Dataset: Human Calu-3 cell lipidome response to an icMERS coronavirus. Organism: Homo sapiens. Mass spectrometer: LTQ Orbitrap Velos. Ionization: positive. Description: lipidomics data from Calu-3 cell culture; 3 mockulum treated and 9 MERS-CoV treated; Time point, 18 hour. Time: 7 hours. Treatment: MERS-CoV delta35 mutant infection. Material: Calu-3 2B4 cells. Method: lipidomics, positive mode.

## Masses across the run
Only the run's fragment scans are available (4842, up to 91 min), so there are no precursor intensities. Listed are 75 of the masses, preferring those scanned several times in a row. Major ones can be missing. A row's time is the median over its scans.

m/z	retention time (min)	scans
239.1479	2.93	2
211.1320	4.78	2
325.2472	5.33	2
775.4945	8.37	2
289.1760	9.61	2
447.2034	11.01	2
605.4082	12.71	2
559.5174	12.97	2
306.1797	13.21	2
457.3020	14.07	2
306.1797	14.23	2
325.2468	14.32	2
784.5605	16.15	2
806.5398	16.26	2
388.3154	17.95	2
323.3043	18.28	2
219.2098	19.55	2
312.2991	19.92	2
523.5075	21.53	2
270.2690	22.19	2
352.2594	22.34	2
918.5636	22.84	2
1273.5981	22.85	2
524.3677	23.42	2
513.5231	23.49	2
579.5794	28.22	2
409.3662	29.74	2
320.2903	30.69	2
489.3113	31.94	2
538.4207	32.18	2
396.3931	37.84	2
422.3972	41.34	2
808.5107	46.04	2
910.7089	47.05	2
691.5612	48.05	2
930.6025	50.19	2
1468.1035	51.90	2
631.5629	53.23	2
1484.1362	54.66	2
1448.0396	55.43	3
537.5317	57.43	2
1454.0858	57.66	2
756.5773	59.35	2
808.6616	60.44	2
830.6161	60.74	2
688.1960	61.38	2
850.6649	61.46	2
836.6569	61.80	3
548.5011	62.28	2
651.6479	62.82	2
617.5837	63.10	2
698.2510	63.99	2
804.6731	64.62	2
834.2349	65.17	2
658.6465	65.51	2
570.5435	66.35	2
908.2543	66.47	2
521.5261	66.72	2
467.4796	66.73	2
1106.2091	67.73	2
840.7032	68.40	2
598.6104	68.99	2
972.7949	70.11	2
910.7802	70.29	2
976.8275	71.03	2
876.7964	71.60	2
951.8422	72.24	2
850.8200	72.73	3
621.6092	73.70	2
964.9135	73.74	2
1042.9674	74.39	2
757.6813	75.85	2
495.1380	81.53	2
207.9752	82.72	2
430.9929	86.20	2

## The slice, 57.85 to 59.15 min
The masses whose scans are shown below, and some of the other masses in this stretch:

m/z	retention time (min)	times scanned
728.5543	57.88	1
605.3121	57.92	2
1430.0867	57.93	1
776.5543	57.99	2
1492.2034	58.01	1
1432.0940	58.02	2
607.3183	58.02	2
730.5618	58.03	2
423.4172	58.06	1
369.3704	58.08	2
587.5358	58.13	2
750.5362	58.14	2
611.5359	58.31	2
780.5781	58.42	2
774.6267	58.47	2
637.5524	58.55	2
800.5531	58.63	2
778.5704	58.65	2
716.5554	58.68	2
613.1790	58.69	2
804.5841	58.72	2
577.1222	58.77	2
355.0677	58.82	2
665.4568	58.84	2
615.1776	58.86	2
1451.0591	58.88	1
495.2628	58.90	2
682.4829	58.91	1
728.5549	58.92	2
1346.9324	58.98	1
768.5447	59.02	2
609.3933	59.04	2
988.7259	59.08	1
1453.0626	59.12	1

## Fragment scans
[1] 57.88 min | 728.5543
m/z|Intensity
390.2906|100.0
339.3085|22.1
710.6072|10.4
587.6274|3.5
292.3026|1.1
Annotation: Likely the lipid PE 36:1 (C41H80NO8P, [M+H-H2O]+). This scan alone may not settle the call.

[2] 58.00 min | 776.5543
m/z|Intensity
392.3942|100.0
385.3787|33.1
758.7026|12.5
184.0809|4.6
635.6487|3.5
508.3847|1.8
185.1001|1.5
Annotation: The ion is C45H79NO7P+. This scan alone may not settle the call. Some main peaks are unassigned, so the spectrum may be mixed.

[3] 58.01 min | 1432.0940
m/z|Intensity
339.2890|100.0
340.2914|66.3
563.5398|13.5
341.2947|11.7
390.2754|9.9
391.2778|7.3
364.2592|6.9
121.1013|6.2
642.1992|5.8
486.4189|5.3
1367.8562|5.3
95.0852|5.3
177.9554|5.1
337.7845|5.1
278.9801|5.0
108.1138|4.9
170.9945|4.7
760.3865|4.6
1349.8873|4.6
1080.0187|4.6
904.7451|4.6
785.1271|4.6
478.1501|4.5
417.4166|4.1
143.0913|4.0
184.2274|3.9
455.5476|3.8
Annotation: By mass alone: 121.1013 C9H13+, 95.0852 C7H11+.

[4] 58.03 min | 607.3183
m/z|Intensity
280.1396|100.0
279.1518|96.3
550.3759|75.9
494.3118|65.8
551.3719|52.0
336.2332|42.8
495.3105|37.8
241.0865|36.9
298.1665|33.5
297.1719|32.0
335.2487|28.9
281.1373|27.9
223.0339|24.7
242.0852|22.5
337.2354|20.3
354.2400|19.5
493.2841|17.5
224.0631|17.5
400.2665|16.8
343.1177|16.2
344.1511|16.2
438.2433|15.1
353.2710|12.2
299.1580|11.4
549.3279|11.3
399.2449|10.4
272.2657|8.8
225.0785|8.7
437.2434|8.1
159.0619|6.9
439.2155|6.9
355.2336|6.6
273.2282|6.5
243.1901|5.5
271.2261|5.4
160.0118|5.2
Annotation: Ion formula probably C33H51O6P2+. What was isolated is the M+2 isotope of that ion.

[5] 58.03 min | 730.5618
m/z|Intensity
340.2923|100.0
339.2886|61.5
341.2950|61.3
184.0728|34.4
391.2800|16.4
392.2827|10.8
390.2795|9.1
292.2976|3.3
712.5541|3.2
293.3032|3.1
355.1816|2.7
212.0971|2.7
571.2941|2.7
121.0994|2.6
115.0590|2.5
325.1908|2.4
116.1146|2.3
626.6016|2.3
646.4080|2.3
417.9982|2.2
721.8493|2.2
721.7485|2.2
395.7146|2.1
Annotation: Ion formula probably C41H79NO7P+. What was isolated is the M+2 isotope of that ion.

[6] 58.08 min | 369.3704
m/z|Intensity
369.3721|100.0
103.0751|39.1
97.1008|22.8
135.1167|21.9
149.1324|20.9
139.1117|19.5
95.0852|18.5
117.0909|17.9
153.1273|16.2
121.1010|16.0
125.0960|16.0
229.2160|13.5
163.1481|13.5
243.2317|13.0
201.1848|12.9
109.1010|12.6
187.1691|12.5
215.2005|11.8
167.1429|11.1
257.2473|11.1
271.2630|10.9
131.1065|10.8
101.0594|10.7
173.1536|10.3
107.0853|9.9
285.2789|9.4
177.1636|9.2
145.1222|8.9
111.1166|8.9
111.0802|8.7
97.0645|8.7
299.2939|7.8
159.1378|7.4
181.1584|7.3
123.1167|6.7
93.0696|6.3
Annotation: Tentatively Methyl tricosanoate, CCCCCCCCCCCCCCCCCCCCCCC(=O)OC or a related isomer (C24H48O2, [M+H]+).
Ranked candidates for C24H48O2 [M+H]+: Methyl tricosanoate, CCCCCCCCCCCCCCCCCCCCCCC(=O)OC 0.40; Ethyl docosanoate, CCCCCCCCCCCCCCCCCCCCCC(=O)OCC 0.05; none of these 0.55
Peaks: 369.3721 precursor; 299.2939 C19H39O2+ loss of C5H10; 285.2789 C18H37O2+ loss of C6H12; 271.2630 C17H35O2+ loss of C7H14; 257.2473 C16H33O2+; 243.2317 C15H31O2+; 229.2160 C14H29O2+; 215.2005 C13H27O2+; 201.1848 C12H25O2+; 187.1691 C11H23O2+; 181.1584 C12H21O+; 177.1636 C13H21+; 173.1536 C10H21O2+; 167.1429 C11H19O+; 163.1481 C12H19+; 159.1378 C9H19O2+; 153.1273 C10H17O+; 149.1324 C11H17+; 145.1222 C8H17O2+; 139.1117 C9H15O+; 135.1167 C10H15+; 131.1065 C7H15O2+; 125.0960 C8H13O+; 123.1167 C9H15+; 121.1010 C9H13+; 117.0909 C6H13O2+; 111.1166 C8H15+; 111.0802 C7H11O+; 109.1010 C8H13+; 107.0853 C8H11+; 103.0751 C5H11O2+; 101.0594 C5H9O2+; 97.1008 C7H13+; 97.0645 C6H9O+; 95.0852 C7H11+; 93.0696 C7H9+

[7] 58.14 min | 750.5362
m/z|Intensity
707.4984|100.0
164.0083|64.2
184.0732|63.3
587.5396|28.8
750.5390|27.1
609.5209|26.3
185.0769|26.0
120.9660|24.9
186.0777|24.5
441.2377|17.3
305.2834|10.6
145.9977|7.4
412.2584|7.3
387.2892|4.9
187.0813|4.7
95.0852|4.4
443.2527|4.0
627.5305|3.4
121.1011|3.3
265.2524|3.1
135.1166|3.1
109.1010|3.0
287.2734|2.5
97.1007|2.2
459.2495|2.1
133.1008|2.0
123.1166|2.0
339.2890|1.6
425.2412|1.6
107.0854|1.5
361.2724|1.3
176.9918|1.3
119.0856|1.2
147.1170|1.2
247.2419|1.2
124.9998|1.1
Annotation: Ion formula probably C41H78NNaO7P+. Likely class: Glycerophospholipids. This scan alone may not settle the call.
Peaks: 750.5390 precursor; 707.4984 C39H73NaO7P+ loss of C2H5N; 609.5209 C39H70NaO3+; 412.2584 C20H40NNaO4P+; 387.2892 C25H39O3+; 305.2834 C21H37O+; 164.0083 C2H8NNaO4P+; 145.9977 C2H6NNaO3P+; 95.0852 C7H11+

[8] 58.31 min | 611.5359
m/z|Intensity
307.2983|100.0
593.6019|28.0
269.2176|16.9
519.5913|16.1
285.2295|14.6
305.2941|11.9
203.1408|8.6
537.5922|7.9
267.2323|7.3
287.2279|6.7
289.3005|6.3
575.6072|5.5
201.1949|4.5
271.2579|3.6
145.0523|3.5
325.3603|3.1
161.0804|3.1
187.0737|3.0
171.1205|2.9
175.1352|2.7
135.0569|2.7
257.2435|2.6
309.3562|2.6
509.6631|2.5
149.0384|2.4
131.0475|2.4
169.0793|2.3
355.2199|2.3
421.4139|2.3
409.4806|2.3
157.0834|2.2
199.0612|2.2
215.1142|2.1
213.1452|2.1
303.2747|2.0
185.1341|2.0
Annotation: Ion formula probably C41H71O3+. This scan alone may not settle the call.
Peaks: 307.2983 C21H39O+; 267.2323 C17H31O2+

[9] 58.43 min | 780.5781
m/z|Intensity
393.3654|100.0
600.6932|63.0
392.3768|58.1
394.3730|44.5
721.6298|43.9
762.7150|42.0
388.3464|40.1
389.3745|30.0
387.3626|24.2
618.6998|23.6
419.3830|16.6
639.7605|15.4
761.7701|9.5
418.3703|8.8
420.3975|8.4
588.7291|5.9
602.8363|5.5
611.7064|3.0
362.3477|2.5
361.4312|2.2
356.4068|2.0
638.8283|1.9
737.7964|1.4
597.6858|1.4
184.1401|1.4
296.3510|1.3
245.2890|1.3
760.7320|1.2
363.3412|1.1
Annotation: Ion formula probably C45H81NO7P+. What was isolated is the M+2 isotope of that ion.

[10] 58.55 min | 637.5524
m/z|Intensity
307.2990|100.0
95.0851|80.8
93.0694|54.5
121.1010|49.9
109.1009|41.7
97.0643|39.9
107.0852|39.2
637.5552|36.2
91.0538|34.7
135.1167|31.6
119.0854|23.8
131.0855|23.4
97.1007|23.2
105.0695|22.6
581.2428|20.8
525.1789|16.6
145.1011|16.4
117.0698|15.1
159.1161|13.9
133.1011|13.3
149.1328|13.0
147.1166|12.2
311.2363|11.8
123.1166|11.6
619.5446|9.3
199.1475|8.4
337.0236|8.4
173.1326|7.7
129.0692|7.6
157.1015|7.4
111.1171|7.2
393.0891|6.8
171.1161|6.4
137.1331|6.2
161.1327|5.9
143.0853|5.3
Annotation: Ion formula probably C43H73O3+.
Peaks: 637.5552 precursor; 619.5446 C43H71O2+ loss of H2O; 311.2363 C22H31O+; 307.2990 C21H39O+; 199.1475 C15H19+; 173.1326 C13H17+; 171.1161 C13H15+; 161.1327 C12H17+; 159.1161 C12H15+; 157.1015 C12H13+; 149.1328 C11H17+; 147.1166 C11H15+; 145.1011 C11H13+; 143.0853 C11H11+; 137.1331 C10H17+; 135.1167 C10H15+; 133.1011 C10H13+; 131.0855 C10H11+; 129.0692 C10H9+; 123.1166 C9H15+; 121.1010 C9H13+; 119.0854 C9H11+; 117.0698 C9H9+; 111.1171 C8H15+; 109.1009 C8H13+; 107.0852 C8H11+; 105.0695 C8H9+; 97.1007 C7H13+; 97.0643 C6H9O+; 95.0851 C7H11+; 93.0694 C7H9+; 91.0538 C7H7+

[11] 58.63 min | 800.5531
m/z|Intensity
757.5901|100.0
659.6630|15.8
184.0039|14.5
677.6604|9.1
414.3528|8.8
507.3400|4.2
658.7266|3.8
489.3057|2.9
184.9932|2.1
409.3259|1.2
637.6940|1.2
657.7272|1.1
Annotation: Ion formula probably C45H80NNaO7P+. This scan alone may not settle the call.

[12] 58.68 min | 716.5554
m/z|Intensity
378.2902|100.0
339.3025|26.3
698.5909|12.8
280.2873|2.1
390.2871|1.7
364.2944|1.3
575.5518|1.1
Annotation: Ion formula probably C40H79NO7P+. Likely class: Glycerophospholipids.

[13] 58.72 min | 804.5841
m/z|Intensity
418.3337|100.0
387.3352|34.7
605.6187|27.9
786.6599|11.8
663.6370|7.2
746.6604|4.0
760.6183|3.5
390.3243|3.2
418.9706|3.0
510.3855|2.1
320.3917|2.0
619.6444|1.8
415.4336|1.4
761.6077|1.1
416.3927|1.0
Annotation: The ion is C47H83NO7P+. Likely class: Glycerophospholipids. This scan alone may not settle the call.

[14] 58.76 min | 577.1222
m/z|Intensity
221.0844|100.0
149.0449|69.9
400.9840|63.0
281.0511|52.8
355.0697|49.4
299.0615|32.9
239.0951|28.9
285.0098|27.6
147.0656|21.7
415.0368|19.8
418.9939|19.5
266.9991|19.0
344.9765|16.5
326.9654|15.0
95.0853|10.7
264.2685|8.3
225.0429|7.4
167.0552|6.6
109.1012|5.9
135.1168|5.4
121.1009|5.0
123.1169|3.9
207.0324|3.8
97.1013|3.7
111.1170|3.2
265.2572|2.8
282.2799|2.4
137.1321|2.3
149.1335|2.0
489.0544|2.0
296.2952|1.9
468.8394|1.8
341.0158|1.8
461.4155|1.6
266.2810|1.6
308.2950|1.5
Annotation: By mass alone: 135.1168 C10H15+, 109.1012 C8H13+, 95.0853 C7H11+.

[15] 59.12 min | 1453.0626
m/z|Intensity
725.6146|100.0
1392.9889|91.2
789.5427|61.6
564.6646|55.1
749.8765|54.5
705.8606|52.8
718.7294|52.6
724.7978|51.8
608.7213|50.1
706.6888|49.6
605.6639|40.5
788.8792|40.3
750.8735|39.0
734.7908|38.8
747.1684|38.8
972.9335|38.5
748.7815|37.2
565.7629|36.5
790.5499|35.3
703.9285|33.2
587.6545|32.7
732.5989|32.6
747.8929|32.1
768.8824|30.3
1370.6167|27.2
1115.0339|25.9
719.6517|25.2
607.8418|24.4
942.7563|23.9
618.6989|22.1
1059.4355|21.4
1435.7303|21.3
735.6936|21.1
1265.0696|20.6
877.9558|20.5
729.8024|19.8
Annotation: Ion formula probably C79H154NO17P2+. What was isolated is the M+2 isotope of that ion.

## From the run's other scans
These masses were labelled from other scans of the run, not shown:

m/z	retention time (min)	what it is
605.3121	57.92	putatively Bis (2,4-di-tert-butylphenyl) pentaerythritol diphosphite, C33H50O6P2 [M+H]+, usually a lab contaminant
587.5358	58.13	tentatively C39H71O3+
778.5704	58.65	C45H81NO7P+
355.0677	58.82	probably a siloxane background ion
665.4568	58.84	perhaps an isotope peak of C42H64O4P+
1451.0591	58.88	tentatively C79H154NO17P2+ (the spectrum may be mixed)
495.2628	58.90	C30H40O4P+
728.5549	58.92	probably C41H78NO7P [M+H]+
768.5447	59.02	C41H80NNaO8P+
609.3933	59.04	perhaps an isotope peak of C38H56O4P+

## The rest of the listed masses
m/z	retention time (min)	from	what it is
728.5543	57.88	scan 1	likely PE 36:1, C41H80NO8P [M+H-H2O]+
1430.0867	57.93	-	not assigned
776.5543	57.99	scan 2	probably C45H79NO7P+ (the spectrum may be mixed)
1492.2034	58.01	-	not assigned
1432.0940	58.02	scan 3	not assigned
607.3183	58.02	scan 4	perhaps an isotope peak of C33H51O6P2+
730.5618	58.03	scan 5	perhaps an isotope peak of C41H79NO7P+
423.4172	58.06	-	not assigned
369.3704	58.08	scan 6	tentatively Methyl tricosanoate or an isomer, C24H48O2 [M+H]+
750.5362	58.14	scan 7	tentatively C41H78NNaO7P+
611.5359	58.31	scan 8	tentatively C41H71O3+
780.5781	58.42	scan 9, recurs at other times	perhaps an isotope peak of C45H81NO7P+ (perhaps background, or a peak's tail)
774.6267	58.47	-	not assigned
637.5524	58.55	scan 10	tentatively C43H73O3+
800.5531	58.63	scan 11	tentatively C45H80NNaO7P+
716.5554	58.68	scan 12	tentatively C40H79NO7P+
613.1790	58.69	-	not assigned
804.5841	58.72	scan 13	probably C47H83NO7P+
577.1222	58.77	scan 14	not assigned
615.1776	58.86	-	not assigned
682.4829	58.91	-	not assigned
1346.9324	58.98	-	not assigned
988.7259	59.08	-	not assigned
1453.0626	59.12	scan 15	perhaps an isotope peak of C79H154NO17P2+